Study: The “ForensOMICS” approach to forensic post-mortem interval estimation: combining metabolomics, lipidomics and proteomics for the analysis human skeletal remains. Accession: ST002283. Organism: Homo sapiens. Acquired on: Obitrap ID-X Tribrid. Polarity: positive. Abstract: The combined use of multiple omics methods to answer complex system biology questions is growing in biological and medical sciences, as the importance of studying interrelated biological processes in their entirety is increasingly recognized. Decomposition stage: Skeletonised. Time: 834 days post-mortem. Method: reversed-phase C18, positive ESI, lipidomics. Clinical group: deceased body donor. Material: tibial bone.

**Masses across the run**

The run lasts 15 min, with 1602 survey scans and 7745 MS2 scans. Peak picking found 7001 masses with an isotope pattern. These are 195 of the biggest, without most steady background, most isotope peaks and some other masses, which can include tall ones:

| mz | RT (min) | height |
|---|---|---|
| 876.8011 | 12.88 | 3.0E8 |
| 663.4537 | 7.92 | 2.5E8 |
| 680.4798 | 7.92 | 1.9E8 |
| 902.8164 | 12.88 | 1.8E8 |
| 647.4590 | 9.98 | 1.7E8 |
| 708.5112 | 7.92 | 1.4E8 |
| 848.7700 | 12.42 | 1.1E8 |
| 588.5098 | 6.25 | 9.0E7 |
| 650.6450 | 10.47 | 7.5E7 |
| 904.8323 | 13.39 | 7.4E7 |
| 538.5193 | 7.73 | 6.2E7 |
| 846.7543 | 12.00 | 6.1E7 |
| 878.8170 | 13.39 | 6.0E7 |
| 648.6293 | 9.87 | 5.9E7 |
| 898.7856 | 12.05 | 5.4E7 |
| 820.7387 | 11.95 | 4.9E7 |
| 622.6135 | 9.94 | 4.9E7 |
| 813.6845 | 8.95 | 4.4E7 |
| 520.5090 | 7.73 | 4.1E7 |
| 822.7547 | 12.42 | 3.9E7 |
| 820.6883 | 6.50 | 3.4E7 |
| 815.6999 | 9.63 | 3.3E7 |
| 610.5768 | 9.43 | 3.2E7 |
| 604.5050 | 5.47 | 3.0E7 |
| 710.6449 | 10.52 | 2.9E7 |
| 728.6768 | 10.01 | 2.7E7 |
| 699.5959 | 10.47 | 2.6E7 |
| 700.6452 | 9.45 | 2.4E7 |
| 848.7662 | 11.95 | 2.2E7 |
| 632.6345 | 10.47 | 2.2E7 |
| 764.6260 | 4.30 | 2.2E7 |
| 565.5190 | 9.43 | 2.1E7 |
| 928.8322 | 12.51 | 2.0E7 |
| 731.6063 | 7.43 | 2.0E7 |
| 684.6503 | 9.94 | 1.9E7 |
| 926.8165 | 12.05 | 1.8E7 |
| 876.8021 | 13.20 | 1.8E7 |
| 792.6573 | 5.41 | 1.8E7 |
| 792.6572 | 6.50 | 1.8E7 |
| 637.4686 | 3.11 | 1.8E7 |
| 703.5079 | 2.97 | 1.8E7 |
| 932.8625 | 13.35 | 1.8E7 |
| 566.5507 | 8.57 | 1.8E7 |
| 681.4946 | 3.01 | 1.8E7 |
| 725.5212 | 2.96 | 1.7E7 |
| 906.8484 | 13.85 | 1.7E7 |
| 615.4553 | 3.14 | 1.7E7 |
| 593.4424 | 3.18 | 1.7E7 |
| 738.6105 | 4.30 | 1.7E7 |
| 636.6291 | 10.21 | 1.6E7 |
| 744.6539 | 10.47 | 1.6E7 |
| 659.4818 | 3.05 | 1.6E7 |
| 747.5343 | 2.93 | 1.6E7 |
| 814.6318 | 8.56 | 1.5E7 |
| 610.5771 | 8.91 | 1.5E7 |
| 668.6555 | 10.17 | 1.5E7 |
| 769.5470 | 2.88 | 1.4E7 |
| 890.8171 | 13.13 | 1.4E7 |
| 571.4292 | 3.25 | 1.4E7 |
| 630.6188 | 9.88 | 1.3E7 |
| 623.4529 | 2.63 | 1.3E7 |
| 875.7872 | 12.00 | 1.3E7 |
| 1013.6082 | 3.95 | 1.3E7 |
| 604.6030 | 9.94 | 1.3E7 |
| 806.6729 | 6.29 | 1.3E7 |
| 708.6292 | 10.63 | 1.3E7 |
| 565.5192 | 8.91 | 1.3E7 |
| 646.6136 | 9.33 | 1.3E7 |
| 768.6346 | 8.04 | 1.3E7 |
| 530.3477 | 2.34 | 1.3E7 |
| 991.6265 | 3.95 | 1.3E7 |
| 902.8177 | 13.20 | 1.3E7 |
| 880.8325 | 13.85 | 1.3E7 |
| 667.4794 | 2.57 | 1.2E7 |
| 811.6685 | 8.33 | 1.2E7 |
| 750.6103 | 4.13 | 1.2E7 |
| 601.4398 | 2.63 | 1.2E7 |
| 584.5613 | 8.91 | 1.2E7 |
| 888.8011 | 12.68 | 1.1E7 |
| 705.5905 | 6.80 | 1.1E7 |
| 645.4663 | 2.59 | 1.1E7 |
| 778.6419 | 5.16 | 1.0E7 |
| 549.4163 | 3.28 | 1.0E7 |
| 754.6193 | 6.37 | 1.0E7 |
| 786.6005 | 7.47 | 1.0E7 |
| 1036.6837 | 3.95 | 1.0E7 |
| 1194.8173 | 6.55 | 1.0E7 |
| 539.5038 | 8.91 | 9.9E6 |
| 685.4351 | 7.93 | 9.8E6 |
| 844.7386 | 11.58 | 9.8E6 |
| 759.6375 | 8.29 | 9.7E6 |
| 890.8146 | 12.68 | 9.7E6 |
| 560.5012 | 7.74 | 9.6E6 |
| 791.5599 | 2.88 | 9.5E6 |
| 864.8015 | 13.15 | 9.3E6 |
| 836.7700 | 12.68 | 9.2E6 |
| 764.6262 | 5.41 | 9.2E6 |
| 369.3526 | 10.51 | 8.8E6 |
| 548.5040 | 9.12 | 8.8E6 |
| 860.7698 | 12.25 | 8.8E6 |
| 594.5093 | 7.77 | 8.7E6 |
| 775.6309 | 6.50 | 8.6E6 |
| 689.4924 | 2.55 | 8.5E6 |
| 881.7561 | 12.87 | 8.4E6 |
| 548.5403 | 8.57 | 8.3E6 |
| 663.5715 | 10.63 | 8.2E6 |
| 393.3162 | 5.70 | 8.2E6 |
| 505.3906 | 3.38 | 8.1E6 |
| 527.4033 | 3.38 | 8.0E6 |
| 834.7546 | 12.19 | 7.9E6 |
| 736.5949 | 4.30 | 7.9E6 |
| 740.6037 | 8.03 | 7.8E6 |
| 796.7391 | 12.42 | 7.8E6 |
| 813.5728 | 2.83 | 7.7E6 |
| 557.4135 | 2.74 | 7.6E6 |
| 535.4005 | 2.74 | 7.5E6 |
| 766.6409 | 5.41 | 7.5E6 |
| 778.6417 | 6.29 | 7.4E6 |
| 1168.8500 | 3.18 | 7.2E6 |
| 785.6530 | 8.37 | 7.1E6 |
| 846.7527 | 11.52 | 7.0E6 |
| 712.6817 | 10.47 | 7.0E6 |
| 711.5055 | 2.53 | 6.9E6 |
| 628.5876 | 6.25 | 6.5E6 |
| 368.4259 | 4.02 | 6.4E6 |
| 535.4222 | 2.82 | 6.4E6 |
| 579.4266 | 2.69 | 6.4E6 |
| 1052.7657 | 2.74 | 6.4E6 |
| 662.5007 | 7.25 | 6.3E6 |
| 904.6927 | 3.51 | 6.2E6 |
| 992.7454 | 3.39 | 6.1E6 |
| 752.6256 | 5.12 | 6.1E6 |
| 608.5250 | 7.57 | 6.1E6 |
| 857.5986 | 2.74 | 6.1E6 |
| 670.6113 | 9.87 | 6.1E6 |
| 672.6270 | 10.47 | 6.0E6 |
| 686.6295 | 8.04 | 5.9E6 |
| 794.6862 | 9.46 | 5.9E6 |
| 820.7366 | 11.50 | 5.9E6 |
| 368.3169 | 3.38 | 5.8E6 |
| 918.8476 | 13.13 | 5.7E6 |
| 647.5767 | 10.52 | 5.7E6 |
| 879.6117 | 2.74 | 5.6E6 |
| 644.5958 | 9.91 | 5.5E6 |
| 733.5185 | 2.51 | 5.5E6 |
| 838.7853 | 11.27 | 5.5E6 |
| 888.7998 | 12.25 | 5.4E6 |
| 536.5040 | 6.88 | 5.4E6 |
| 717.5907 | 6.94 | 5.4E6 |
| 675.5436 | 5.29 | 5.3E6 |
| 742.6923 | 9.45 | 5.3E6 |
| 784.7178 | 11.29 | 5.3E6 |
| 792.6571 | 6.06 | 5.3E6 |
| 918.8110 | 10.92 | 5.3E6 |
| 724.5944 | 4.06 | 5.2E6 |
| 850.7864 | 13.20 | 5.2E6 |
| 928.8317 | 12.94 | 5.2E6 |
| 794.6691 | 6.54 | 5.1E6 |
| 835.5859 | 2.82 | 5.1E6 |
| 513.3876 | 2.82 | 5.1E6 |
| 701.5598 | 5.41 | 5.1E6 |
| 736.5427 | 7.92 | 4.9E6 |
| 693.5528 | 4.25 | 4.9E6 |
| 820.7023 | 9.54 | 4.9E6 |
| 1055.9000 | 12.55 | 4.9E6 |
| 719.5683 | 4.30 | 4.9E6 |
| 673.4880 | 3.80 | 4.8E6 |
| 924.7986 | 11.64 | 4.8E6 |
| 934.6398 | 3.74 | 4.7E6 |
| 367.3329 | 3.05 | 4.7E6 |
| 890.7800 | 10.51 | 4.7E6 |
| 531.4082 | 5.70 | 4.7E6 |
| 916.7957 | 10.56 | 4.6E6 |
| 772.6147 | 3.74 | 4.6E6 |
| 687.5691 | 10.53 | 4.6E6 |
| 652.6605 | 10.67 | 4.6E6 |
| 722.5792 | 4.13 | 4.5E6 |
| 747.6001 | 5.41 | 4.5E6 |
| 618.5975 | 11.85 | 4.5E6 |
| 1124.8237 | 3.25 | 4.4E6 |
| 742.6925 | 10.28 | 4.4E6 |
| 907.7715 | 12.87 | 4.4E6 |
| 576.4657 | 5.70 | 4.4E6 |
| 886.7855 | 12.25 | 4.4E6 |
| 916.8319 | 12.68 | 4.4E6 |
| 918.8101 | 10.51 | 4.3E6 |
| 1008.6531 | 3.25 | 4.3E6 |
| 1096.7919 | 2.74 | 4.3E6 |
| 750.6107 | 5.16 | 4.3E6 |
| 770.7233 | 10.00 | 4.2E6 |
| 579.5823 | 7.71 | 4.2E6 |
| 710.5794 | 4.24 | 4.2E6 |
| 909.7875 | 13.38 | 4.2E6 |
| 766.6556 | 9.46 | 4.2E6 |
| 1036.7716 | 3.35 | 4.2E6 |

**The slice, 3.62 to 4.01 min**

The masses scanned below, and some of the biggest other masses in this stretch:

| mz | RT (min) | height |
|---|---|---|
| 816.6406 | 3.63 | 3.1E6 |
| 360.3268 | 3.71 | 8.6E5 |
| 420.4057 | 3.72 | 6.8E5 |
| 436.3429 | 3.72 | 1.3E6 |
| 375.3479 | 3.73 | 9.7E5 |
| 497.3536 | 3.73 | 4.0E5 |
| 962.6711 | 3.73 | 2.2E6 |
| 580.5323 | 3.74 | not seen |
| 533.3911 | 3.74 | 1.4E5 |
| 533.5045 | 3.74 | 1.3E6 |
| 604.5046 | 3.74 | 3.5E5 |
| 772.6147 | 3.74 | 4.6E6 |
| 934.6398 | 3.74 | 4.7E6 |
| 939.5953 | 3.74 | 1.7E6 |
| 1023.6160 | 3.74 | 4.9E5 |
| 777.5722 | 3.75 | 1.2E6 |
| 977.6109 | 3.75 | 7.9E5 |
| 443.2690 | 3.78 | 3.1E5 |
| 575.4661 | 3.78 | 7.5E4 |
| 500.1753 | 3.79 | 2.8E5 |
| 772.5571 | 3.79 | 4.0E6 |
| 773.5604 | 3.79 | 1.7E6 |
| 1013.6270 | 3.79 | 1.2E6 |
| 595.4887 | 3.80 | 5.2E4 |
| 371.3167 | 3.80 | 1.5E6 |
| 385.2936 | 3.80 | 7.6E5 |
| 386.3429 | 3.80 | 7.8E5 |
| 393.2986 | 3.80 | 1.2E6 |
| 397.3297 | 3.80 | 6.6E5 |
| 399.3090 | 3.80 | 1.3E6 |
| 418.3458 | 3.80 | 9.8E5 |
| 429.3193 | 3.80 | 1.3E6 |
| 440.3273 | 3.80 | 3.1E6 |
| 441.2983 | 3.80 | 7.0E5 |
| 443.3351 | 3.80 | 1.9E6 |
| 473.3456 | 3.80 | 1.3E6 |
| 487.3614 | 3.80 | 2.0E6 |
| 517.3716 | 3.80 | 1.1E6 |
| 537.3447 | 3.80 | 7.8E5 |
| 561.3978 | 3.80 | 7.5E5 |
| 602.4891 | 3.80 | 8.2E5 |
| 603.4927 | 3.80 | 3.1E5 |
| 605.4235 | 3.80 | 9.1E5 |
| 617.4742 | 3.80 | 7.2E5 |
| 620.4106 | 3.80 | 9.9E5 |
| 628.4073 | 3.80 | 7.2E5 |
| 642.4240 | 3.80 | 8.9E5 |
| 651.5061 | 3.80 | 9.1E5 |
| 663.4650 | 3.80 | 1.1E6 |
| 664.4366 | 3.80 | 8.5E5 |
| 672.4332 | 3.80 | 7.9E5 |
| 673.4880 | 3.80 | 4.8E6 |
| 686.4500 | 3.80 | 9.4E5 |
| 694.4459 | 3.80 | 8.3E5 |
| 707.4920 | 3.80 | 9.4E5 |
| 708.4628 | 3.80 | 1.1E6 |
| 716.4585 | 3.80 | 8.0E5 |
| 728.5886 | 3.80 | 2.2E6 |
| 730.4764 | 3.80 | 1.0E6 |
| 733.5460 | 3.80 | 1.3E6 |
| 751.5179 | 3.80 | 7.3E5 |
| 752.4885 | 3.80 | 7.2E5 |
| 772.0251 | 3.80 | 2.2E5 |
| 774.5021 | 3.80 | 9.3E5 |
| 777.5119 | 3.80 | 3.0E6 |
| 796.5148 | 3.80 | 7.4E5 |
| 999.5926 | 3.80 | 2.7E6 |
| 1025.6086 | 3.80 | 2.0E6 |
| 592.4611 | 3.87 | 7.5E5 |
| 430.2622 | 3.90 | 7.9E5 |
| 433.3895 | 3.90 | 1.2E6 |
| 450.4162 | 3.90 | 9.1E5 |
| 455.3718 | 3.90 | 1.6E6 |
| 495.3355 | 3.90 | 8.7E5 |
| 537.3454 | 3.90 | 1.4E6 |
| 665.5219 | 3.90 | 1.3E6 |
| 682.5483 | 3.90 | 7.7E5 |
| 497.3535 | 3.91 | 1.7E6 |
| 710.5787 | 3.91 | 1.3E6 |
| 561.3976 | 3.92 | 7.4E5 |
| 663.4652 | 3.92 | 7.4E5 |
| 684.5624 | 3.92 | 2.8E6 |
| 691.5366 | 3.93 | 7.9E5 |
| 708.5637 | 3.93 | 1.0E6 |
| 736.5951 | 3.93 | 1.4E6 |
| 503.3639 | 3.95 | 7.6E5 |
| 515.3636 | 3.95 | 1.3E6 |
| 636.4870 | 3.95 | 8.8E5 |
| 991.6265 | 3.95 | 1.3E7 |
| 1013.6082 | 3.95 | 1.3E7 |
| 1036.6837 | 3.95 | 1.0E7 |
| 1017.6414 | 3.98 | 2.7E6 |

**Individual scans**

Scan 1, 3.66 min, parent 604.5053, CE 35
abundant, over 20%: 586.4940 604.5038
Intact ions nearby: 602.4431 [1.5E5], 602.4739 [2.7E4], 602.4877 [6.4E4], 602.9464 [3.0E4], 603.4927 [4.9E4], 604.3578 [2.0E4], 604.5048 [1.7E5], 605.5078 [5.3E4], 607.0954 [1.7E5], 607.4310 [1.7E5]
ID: Neutral losses: H2O to 586.4940. Ranked ion formulas (unconfirmed): C36H66N3O4+, score 0.64; C34H71NO5P+, score 0.30. Top candidate: [M+H]+ of C36H65N3O4.

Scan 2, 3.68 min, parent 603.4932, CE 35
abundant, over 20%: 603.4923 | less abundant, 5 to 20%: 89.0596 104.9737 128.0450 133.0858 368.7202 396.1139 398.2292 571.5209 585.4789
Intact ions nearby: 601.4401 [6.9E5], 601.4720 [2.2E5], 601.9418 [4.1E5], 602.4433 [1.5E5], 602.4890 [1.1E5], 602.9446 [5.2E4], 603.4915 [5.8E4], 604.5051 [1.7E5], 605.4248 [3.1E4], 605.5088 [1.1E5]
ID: Tentative composition C36H64N3O4+. What was isolated is the M+1 isotope of that ion.

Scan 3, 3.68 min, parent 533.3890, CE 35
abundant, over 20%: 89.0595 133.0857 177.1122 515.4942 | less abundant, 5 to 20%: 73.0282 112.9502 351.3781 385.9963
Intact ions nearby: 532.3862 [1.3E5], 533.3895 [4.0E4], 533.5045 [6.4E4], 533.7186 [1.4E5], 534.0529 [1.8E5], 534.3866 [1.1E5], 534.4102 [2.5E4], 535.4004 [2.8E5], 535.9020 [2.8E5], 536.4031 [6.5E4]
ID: Low-mass fragments fit 89.0595 C4H9O2+, 73.0282 C3H5O2+. Possible markers: 89.0595 (polyethylene glycol unit). The spectrum may be mixed.

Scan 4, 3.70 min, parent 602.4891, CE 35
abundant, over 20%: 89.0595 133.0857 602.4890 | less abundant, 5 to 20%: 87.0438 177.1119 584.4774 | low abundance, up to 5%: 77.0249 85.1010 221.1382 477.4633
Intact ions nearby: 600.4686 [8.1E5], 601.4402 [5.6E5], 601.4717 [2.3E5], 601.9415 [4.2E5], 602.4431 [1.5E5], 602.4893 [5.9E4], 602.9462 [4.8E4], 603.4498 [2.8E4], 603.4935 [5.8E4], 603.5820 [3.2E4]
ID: Low-mass fragments fit 89.0595 C4H9O2+, 87.0438 C4H7O2+, 85.1010 C6H13+. Possible markers: 89.0595 (polyethylene glycol unit). The spectrum may be mixed.

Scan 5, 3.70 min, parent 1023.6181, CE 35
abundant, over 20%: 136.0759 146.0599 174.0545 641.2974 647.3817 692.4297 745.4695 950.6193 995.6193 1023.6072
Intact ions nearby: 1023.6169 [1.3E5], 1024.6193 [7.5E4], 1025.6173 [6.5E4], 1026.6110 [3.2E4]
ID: Neutral losses: CO to 995.6193. Low-mass fragments fit 136.0759 C8H10NO+. Possible markers: 136.0759 (tyrosine immonium).

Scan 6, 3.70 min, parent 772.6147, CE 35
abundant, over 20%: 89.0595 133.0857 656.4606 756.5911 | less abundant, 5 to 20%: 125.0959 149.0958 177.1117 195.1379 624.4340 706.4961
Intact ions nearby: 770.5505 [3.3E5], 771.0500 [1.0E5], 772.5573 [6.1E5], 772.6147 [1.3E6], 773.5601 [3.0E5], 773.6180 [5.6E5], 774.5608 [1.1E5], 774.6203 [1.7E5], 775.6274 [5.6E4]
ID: The ion is C40H86NO12+. This scan alone may not settle the call.

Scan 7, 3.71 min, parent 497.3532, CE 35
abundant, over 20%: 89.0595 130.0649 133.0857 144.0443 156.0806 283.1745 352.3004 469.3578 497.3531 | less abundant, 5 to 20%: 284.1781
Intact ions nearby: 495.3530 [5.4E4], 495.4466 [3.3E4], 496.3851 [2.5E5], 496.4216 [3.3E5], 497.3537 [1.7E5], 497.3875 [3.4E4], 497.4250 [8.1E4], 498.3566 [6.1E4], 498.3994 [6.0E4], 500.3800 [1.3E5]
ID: Neutral losses: CO to 469.3578. Low-mass fragments fit 156.0806 C11H10N+, 130.0649 C9H8N+, 89.0595 C4H9O2+. Possible markers: 130.0649 (indole methylene), 89.0595 (polyethylene glycol unit).

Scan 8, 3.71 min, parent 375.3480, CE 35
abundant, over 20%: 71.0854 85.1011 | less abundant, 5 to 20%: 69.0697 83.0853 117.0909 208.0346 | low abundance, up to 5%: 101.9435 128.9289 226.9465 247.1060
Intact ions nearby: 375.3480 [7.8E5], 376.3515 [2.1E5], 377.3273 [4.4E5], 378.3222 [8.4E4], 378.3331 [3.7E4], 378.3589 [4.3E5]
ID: Tentative composition C22H47O4+. This scan alone may not settle the call. Estimated probability 0.83.
Peak formulas, by exact mass:
  117.0909 C6H13O2+
  85.1011 C6H13+
  83.0853 C6H11+
  71.0854 C5H11+
  69.0697 C5H9+

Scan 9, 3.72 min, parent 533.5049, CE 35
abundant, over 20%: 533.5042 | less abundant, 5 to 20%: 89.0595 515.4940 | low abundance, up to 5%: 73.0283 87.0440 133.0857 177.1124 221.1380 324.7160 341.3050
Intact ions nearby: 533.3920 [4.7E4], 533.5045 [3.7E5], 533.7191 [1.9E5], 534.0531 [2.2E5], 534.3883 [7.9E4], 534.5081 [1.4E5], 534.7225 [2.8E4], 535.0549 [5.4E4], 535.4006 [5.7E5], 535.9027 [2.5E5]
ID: Neutral losses: H2O to 515.4940. Low-mass fragments fit 89.0595 C4H9O2+, 87.0440 C4H7O2+, 73.0283 C3H5O2+. Possible markers: 89.0595 (polyethylene glycol unit). The spectrum may be mixed.

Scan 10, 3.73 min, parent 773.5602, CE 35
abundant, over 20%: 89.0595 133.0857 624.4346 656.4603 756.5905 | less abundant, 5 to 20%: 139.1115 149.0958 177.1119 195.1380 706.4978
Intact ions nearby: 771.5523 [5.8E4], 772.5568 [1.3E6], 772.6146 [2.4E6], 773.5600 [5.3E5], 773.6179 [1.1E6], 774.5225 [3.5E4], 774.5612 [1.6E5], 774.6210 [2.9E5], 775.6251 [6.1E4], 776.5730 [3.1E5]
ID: Low-mass fragments fit 149.0958 C10H13O+, 139.1115 C9H15O+, 89.0595 C4H9O2+. Possible markers: 89.0595 (polyethylene glycol unit). The spectrum may be mixed.

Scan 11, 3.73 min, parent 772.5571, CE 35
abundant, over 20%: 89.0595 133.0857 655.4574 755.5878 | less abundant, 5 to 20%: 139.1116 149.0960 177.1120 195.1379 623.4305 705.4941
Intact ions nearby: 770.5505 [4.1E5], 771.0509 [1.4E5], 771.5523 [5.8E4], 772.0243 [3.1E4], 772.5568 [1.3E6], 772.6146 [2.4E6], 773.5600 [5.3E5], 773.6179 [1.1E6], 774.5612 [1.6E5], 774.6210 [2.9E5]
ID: Low-mass fragments fit 149.0960 C10H13O+, 139.1116 C9H15O+, 89.0595 C4H9O2+. Possible markers: 89.0595 (polyethylene glycol unit). The spectrum may be mixed.

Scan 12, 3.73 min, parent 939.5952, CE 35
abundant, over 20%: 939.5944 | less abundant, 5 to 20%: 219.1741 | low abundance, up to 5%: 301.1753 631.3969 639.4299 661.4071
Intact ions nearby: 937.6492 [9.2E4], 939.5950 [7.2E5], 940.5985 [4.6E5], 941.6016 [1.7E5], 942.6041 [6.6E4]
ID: Tentatively CC(C)(C)c1cc(CCC(=O)OCC(CO)(COC(=O)CCc2cc(C(C)(C)C)c(O)c(C(C)(C)C)c2)COC(=O)CCc2cc(C(C)(C)C)c(O)c(C(C)(C)C)c2)cc(C(C)(C)C)c1O (C56H84O10, [M+Na]+). Estimated probability 0.62. Likely class: Benzene and substituted derivatives.
Chance of each structure for C56H84O10 [M+Na]+:
  CC(C)(C)c1cc(CCC(=O)OCC(CO)(COC(=O)CCc2cc(C(C)(C)C)c(O)c(C(C)(C)C)c2)COC(=O)CCc2cc(C(C)(C)C)c(O)c(C(C)(C)C)c2)cc(C(C)(C)C)c1O (62%)
  something else (38%)
Peak formulas, by exact mass:
  939.5944 C56H84NaO10+ precursor
  219.1741 C15H23O+

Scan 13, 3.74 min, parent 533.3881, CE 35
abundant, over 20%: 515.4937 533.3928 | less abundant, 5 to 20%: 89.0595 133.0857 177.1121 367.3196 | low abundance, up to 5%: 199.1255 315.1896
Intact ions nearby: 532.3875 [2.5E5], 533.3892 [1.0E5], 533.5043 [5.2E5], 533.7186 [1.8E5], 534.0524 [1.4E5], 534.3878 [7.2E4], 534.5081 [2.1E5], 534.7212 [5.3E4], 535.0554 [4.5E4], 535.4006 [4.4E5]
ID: Low-mass fragments fit 89.0595 C4H9O2+. Possible markers: 89.0595 (polyethylene glycol unit). The spectrum may be mixed.

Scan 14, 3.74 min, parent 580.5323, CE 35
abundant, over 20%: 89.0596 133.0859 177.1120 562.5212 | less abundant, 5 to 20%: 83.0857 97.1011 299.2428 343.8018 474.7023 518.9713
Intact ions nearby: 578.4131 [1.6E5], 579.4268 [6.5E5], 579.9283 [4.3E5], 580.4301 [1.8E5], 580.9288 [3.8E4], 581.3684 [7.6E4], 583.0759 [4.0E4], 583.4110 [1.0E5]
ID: Neutral losses: H2O to 562.5212. Low-mass fragments fit 97.1011 C7H13+, 89.0596 C4H9O2+, 83.0857 C6H11+. Possible markers: 89.0596 (polyethylene glycol unit).

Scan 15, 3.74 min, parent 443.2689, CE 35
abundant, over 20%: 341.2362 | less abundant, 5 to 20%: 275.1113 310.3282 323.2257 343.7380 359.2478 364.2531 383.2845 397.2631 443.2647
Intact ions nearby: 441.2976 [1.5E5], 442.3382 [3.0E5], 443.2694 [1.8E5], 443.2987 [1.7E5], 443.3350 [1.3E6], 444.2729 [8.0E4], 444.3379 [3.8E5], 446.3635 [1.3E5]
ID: Ranked ion formulas (unconfirmed): C21H39N4O4S+, score 0.41. The spectrum may be mixed.

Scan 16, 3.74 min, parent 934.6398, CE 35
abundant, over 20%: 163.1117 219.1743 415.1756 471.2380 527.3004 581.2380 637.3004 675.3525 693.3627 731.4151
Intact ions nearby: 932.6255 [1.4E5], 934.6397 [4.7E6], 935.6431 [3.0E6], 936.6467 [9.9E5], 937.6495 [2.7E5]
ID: Appears at about the same time as scan 12, and the two masses fit one molecule, C56H84O10, as [M+Na]+ there and [M+NH4]+ here. Tentatively CC(C)(C)c1cc(CCC(=O)OCC(CO)(COC(=O)CCc2cc(C(C)(C)C)c(O)c(C(C)(C)C)c2)COC(=O)CCc2cc(C(C)(C)C)c(O)c(C(C)(C)C)c2)cc(C(C)(C)C)c1O (C56H84O10, [M+NH4]+). Estimated probability 0.53.
Chance of each structure for C56H84O10 [M+NH4]+:
  CC(C)(C)c1cc(CCC(=O)OCC(CO)(COC(=O)CCc2cc(C(C)(C)C)c(O)c(C(C)(C)C)c2)COC(=O)CCc2cc(C(C)(C)C)c(O)c(C(C)(C)C)c2)cc(C(C)(C)C)c1O (53%)
  something else (47%)
Peak formulas, by exact mass:
  693.3627 C40H53O10+
  637.3004 C36H45O10+
  581.2380 C32H37O10+
  527.3004 C31H43O7+
  471.2380 C27H35O7+
  415.1756 C23H27O7+
  219.1743 C15H23O+
  163.1117 C11H15O+

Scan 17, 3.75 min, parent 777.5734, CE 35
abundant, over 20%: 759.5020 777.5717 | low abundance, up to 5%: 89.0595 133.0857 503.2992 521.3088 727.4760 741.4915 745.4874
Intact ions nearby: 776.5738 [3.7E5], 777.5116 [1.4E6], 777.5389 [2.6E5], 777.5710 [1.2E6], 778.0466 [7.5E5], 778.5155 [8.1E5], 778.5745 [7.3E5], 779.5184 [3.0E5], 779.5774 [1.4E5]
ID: Tentative composition C40H82NaO12+. This ion alone may not settle the call. The spectrum may be mixed.

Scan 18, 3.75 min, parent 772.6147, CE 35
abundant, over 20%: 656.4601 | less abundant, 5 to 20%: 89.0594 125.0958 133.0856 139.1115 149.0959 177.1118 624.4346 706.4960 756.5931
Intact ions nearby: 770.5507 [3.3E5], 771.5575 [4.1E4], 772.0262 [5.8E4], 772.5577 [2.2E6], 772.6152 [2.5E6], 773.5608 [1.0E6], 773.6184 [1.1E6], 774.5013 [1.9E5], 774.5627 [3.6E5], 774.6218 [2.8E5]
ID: The ion is C40H86NO12+. This scan alone may not settle the call. Some main peaks are unassigned, so the spectrum may be mixed.

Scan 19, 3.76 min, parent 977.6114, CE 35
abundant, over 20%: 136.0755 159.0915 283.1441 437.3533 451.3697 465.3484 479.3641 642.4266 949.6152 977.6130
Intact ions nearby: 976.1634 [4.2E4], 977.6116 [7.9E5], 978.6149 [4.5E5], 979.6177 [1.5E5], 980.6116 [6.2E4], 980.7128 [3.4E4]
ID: Neutral losses: CO to 949.6152. Low-mass fragments fit 159.0915 C10H11N2+, 136.0755 C8H10NO+. Possible markers: 159.0915 (tryptophan immonium), 136.0755 (tyrosine immonium).

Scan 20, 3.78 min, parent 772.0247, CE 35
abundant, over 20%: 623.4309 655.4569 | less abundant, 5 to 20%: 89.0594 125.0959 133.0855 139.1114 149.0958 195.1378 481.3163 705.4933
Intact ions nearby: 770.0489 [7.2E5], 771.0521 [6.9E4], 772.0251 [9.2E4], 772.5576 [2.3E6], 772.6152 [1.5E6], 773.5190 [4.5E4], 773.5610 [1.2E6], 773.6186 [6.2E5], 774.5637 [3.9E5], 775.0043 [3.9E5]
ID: Low-mass fragments fit 149.0958 C10H13O+, 139.1114 C9H15O+, 125.0959 C8H13O+, 89.0594 C4H9O2+. The spectrum may be mixed.

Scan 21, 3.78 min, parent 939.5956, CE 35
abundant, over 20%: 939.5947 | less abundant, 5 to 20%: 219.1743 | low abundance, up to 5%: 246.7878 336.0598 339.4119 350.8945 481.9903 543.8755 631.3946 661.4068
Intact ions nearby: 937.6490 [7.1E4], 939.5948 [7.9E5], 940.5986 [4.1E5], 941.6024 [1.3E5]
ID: Likely CC(C)(C)c1cc(CCC(=O)OCC(CO)(COC(=O)CCc2cc(C(C)(C)C)c(O)c(C(C)(C)C)c2)COC(=O)CCc2cc(C(C)(C)C)c(O)c(C(C)(C)C)c2)cc(C(C)(C)C)c1O (C56H84O10, [M+Na]+). This ion alone may not settle the call. Estimated probability 0.70.
Peak formulas, by exact mass:
  939.5947 C56H84NaO10+ precursor
  631.3946 C38H56NaO6+
  336.0598 C17H13NaO6+•
  219.1743 C15H23O+

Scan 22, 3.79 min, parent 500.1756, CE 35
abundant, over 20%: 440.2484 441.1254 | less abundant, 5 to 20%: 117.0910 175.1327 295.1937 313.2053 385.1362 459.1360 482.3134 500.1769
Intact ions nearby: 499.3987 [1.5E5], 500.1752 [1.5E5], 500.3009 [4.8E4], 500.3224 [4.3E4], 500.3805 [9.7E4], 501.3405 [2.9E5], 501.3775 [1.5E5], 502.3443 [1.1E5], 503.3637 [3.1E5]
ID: Low-mass fragments fit 117.0910 C6H13O2+. The spectrum may be mixed.

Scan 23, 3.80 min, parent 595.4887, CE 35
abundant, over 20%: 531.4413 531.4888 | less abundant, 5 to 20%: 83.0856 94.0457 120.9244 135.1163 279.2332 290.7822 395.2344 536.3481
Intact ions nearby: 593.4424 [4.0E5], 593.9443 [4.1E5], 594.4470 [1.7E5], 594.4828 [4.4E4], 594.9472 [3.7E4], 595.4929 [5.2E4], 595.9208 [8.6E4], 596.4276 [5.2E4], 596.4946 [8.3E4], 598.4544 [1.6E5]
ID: Low-mass fragments fit 135.1163 C10H15+, 83.0856 C6H11+. The spectrum may be mixed.

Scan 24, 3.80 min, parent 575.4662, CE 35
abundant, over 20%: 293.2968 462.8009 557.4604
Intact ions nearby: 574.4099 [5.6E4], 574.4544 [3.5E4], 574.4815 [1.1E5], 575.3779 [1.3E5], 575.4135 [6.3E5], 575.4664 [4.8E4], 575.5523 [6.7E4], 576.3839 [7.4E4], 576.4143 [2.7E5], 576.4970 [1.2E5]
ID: Tentative composition C36H63O5+. This scan alone may not settle the call. The spectrum may be mixed.

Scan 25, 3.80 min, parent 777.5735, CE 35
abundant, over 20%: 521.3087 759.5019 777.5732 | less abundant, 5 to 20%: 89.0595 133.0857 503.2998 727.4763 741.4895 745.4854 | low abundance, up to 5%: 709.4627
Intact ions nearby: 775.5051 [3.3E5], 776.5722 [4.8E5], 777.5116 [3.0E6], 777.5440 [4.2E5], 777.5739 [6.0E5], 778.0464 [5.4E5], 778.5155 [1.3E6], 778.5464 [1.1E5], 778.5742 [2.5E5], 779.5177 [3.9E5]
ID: Tentative composition C40H82NaO12+. This ion alone may not settle the call. The spectrum may be mixed.

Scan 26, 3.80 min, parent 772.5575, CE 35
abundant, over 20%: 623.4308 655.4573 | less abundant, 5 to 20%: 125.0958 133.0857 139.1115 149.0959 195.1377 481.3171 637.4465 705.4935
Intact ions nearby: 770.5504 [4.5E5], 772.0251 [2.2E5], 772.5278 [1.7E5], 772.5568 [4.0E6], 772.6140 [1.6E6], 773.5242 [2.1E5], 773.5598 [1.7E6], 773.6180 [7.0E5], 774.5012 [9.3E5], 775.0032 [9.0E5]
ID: Low-mass fragments fit 149.0959 C10H13O+, 139.1115 C9H15O+, 125.0958 C8H13O+.

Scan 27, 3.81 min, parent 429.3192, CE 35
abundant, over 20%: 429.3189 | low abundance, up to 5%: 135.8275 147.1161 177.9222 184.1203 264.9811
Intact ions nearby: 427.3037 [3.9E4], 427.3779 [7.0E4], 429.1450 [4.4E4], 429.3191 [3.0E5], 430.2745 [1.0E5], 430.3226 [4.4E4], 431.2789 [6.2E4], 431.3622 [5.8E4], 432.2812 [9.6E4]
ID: Tentative composition C22H46NaO6+. This ion alone may not settle the call.

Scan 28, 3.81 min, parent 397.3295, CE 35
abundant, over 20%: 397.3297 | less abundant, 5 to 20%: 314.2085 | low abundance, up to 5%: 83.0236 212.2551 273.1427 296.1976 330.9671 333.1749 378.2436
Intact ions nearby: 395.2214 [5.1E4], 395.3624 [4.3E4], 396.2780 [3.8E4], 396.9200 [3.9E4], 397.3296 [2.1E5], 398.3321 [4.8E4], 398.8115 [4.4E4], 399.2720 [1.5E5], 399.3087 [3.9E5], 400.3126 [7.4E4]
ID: Tentative composition C22H46NaO4+. This ion alone may not settle the call.

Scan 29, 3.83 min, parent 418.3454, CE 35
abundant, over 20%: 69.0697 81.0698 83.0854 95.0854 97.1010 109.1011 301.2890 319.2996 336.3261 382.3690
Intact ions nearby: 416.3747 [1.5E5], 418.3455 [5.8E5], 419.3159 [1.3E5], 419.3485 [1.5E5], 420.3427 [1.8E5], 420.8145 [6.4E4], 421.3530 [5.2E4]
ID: Neutral losses: HCl to 382.3690. Low-mass fragments fit 109.1011 C8H13+, 97.1010 C7H13+, 95.0854 C7H11+, 83.0854 C6H11+, 81.0698 C6H9+, 69.0697 C5H9+. Ranked ion formulas (unconfirmed): C24H49ClNO2+, score 0.17.

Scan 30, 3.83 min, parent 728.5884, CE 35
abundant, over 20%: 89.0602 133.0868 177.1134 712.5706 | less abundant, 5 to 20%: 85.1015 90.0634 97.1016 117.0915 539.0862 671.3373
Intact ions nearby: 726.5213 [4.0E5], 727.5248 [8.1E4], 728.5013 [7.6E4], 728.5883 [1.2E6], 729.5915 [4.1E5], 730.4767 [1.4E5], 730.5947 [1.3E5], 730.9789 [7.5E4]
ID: The ion is C38H82NO11+. This scan alone may not settle the call.

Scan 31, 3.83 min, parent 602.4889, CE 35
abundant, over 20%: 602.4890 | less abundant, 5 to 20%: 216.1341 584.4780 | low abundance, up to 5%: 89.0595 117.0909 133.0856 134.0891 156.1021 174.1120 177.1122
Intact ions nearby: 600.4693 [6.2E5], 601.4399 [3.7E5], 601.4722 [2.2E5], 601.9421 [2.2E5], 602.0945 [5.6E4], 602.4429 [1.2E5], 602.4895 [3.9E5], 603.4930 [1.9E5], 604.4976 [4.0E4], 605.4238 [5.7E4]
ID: C36H64N3O4+; most likely C36H63N3O4 as [M+H]+. No structure assigned. Estimated probability 0.87.
Peak formulas, by exact mass:
  602.4890 C36H64N3O4+ precursor
  584.4780 C36H62N3O3+ (loss of H2O)
  216.1341 C9H18N3O3+
  174.1120 C8H16NO3+
  156.1021 C8H14NO2+
  117.0909 C6H13O2+

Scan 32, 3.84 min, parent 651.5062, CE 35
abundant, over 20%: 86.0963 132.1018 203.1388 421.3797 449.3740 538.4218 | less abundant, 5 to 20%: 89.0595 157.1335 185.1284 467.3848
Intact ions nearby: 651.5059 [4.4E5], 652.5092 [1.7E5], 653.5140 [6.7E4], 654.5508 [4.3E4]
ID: Tentative composition C36H67N4O6+. Estimated probability 0.66.
Peak formulas, by exact mass:
  538.4218 C30H56N3O5+
  467.3848 C27H51N2O4+
  449.3740 C27H49N2O3+
  421.3797 C26H49N2O2+
  203.1388 C9H19N2O3+
  185.1284 C9H17N2O2+
  157.1335 C8H17N2O+
  132.1018 C6H14NO2+
  86.0963 C5H12N+

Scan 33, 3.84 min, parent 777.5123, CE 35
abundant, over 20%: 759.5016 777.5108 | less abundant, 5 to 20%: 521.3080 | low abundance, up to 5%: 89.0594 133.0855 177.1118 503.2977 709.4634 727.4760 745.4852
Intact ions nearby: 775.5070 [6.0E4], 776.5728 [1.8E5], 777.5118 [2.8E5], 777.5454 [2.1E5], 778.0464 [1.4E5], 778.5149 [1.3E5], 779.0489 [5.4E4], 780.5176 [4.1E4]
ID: Neutral losses: H2O to 759.5016. Low-mass fragments fit 89.0594 C4H9O2+. The spectrum may be mixed.

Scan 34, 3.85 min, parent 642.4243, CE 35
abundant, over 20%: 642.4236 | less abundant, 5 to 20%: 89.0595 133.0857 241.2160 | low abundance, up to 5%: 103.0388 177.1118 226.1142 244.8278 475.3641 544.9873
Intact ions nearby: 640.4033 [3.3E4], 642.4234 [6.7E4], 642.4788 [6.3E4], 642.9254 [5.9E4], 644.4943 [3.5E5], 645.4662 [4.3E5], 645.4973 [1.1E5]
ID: Tentative composition C31H64NO10S+. Estimated probability 0.68. The spectrum may be mixed.
Chance of each structure for C31H60O10S [M+NH4]+:
  CC(=O)SCCCCCCCCCCCOCCOCCOCCOCCOCCOCCOCC(=O)OC(C)(C)C (43%)
  something else (57%)
Peak formulas, by exact mass:
  642.4236 C31H64NO10S+ precursor
  475.3641 C26H51O7+
  241.2160 C15H29O2+
  177.1118 C8H17O4+
  103.0388 C4H7O3+
  89.0595 C4H9O2+

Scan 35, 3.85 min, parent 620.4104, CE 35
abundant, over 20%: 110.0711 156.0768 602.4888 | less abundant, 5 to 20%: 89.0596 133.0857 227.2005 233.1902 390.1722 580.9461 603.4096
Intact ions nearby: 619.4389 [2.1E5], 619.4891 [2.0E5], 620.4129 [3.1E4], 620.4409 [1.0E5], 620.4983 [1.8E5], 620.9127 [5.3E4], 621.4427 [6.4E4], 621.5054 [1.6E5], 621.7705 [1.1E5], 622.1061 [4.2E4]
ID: Low-mass fragments fit 156.0768 C6H10N3O2+, 110.0711 C5H8N3+, 89.0596 C4H9O2+. Possible markers: 110.0711 (histidine immonium). The spectrum may be mixed.

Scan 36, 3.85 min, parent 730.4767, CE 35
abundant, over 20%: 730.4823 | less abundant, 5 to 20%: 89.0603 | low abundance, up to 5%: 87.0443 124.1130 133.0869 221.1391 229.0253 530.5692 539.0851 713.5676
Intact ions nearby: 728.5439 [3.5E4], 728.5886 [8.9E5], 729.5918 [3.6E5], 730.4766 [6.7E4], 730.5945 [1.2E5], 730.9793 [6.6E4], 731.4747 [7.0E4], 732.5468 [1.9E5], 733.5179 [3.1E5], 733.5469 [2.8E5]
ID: Low-mass fragments fit 89.0603 C4H9O2+, 87.0443 C4H7O2+. Possible markers: 89.0603 (polyethylene glycol unit). The spectrum may be mixed.

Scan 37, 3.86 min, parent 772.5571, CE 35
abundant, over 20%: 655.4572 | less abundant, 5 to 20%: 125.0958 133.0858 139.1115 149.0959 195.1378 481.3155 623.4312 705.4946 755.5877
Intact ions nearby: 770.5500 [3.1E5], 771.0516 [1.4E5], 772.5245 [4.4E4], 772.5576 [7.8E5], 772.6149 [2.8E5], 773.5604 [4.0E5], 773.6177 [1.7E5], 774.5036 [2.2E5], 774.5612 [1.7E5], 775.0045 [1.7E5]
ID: Low-mass fragments fit 149.0959 C10H13O+, 139.1115 C9H15O+, 125.0958 C8H13O+.

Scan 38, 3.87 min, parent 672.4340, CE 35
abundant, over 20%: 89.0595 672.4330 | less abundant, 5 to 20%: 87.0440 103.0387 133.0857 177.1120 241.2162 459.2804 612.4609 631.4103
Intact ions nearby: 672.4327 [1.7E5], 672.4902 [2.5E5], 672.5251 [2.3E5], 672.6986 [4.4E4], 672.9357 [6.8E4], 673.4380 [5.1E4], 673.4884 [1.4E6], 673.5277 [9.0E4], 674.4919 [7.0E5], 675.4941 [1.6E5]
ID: Low-mass fragments fit 103.0387 C4H7O3+, 89.0595 C4H9O2+, 87.0440 C4H7O2+. Possible markers: 89.0595 (polyethylene glycol unit). Ranked ion formulas (unconfirmed): C32H68NO9P2+, score 0.14. The spectrum may be mixed.

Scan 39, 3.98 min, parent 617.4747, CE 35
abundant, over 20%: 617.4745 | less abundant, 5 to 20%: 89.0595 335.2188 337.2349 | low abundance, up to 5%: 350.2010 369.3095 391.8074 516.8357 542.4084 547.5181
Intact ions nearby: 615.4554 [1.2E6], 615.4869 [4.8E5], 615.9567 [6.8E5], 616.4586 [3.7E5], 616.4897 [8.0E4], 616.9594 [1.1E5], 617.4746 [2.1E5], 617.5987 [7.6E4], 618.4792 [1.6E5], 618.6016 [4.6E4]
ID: C36H66NaO6+; most likely C36H66O6 as [M+Na]+. No structure assigned. This scan alone may not settle the call. Estimated probability 0.74.
Peak formulas, by exact mass:
  617.4745 C36H66NaO6+ precursor
  337.2349 C18H34NaO4+
  335.2188 C18H32NaO4+

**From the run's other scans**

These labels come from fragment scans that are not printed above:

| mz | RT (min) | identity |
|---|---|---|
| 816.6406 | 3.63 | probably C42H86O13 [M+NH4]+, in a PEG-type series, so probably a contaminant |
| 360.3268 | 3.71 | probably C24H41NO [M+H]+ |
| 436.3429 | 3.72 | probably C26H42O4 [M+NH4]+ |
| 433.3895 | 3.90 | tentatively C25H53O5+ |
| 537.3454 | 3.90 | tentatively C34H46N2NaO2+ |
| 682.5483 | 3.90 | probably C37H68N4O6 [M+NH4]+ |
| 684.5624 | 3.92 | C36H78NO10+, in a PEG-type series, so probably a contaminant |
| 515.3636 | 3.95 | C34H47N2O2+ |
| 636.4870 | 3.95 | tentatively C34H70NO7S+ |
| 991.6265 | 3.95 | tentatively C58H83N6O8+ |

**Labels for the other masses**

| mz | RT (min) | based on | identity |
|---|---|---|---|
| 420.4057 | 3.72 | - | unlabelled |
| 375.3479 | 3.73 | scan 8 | tentatively C22H47O4+ |
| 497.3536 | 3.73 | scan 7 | unlabelled |
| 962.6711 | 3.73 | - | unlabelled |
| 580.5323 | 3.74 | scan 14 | unlabelled |
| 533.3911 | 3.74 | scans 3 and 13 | unlabelled |
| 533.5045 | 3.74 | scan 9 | unlabelled |
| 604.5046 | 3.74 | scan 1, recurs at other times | unlabelled (perhaps background, or a peak's tail) |
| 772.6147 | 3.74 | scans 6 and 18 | probably C40H86NO12+, in a PEG-type series, so probably a contaminant |
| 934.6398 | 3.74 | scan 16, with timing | probably [M+NH4]+ of the molecule that gives 939.5953 (C56H84O10), usually a lab contaminant |
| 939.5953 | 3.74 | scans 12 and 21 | likely CC(C)(C)c1cc(CCC(=O)OCC(CO)(COC(=O)CCc2cc(C(C)(C)C)c(O)c(C(C)(C)C)c2)COC(=O)CCc2cc(C(C)(C)C)c(O)c(C(C)(C)C)c2)cc(C(C)(C)C)c1O, C56H84O10 [M+Na]+, usually a lab contaminant |
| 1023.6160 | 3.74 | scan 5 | unlabelled |
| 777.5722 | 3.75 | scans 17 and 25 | tentatively C40H82NaO12+ (the spectrum may be mixed) |
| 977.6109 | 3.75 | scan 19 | unlabelled |
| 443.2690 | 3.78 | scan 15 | unlabelled |
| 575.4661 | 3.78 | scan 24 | tentatively C36H63O5+ (the spectrum may be mixed) |
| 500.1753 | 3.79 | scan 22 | unlabelled |
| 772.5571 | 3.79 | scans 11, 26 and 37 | unlabelled |
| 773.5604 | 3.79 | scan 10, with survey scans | probably an isotope peak of 772.5571 |
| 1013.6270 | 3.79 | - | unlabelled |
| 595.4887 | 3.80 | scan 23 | unlabelled |
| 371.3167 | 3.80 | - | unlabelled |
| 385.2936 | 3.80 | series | likely a PEG-type polymer or detergent, one of a series 44.026 Da apart in neutral mass |
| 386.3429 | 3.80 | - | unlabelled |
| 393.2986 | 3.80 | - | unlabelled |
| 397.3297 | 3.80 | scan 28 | tentatively C22H46NaO4+ |
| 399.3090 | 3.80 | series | likely a PEG-type polymer or detergent, one of a series 44.026 Da apart in neutral mass |
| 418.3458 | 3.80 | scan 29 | unlabelled |
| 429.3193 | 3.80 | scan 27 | tentatively C22H46NaO6+, in a PEG-type series, so probably a contaminant |
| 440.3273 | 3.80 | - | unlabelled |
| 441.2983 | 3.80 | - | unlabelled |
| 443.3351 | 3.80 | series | likely a PEG-type polymer or detergent, one of a series 44.026 Da apart in neutral mass |
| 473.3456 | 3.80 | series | likely a PEG-type polymer or detergent, one of a series 44.026 Da apart in neutral mass |
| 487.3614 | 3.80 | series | likely a PEG-type polymer or detergent, one of a series 44.026 Da apart in neutral mass |
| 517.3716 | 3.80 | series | likely a PEG-type polymer or detergent, one of a series 44.026 Da apart in neutral mass |
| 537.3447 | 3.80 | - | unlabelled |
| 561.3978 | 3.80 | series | likely a PEG-type polymer or detergent, one of a series 44.026 Da apart in neutral mass |
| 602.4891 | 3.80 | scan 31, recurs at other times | probably C36H63N3O4 [M+H]+ (perhaps background, or a peak's tail) |
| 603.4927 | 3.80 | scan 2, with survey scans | probably an isotope peak of 602.4891 |
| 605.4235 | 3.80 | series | likely a PEG-type polymer or detergent, one of a series 44.026 Da apart in neutral mass |
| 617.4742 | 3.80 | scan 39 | probably C36H66O6 [M+Na]+ |
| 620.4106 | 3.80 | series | likely a PEG-type polymer or detergent, one of a series 44.026 Da apart in neutral mass |
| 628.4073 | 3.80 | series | likely a PEG-type polymer or detergent, one of a series 44.026 Da apart in neutral mass |
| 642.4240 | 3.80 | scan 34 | tentatively C31H64NO10S+ (the spectrum may be mixed), in a PEG-type series, so probably a contaminant |
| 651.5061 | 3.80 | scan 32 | tentatively C36H67N4O6+ |
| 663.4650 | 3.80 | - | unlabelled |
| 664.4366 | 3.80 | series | likely a PEG-type polymer or detergent, one of a series 44.026 Da apart in neutral mass |
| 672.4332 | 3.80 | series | likely a PEG-type polymer or detergent, one of a series 44.026 Da apart in neutral mass |
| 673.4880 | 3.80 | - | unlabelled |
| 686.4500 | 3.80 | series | likely a PEG-type polymer or detergent, one of a series 44.026 Da apart in neutral mass |
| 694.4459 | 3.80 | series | likely a PEG-type polymer or detergent, one of a series 44.026 Da apart in neutral mass |
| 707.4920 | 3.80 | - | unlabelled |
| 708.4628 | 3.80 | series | likely a PEG-type polymer or detergent, one of a series 44.026 Da apart in neutral mass |
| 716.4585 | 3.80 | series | likely a PEG-type polymer or detergent, one of a series 44.026 Da apart in neutral mass |
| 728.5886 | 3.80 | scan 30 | probably C38H82NO11+, in a PEG-type series, so probably a contaminant |
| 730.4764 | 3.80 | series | likely a PEG-type polymer or detergent, one of a series 44.026 Da apart in neutral mass |
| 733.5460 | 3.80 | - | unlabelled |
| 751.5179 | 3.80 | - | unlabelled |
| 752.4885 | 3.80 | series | likely a PEG-type polymer or detergent, one of a series 44.026 Da apart in neutral mass |
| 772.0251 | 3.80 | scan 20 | unlabelled |
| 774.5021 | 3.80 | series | likely a PEG-type polymer or detergent, one of a series 44.026 Da apart in neutral mass |
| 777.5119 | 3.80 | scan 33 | unlabelled |
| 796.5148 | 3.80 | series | likely a PEG-type polymer or detergent, one of a series 44.026 Da apart in neutral mass |
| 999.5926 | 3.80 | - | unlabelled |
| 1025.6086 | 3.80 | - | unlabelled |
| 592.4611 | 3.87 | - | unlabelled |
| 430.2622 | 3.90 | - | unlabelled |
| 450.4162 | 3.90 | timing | probably [M+NH4]+ of the molecule that gives 433.3895 (tentatively C25H52O5) |
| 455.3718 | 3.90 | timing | probably [M+Na]+ of the molecule that gives 433.3895 (tentatively C25H52O5) |
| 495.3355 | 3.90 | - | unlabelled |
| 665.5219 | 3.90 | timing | probably [M+H]+ of the molecule that gives 682.5483 (C37H68N4O6) |
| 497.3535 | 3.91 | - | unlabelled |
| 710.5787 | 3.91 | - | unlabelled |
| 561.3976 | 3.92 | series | likely a PEG-type polymer or detergent, one of a series 44.026 Da apart in neutral mass |
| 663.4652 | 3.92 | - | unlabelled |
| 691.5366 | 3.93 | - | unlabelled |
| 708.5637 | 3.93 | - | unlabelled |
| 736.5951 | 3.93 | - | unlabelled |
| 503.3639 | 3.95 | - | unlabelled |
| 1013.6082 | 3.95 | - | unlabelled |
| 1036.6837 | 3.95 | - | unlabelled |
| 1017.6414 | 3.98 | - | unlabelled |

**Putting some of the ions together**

- At 3.74 min, 2 masses probably come from one molecule, likely CC(C)(C)c1cc(CCC(=O)OCC(CO)(COC(=O)CCc2cc(C(C)(C)C)c(O)c(C(C)(C)C)c2)COC(=O)CCc2cc(C(C)(C)C)c(O)c(C(C)(C)C)c2)cc(C(C)(C)C)c1O (C56H84O10), usually a lab contaminant: 939.5953 [M+Na]+ and 934.6398 [M+NH4]+.
- At 3.90 min, 2 masses probably come from one molecule, C37H68N4O6: 682.5483 [M+NH4]+ and 665.5219 [M+H]+.
- At 3.90 min, 3 masses probably come from one molecule, C25H52O5: 433.3895 [M+H]+, 455.3718 [M+Na]+ and 450.4162 [M+NH4]+.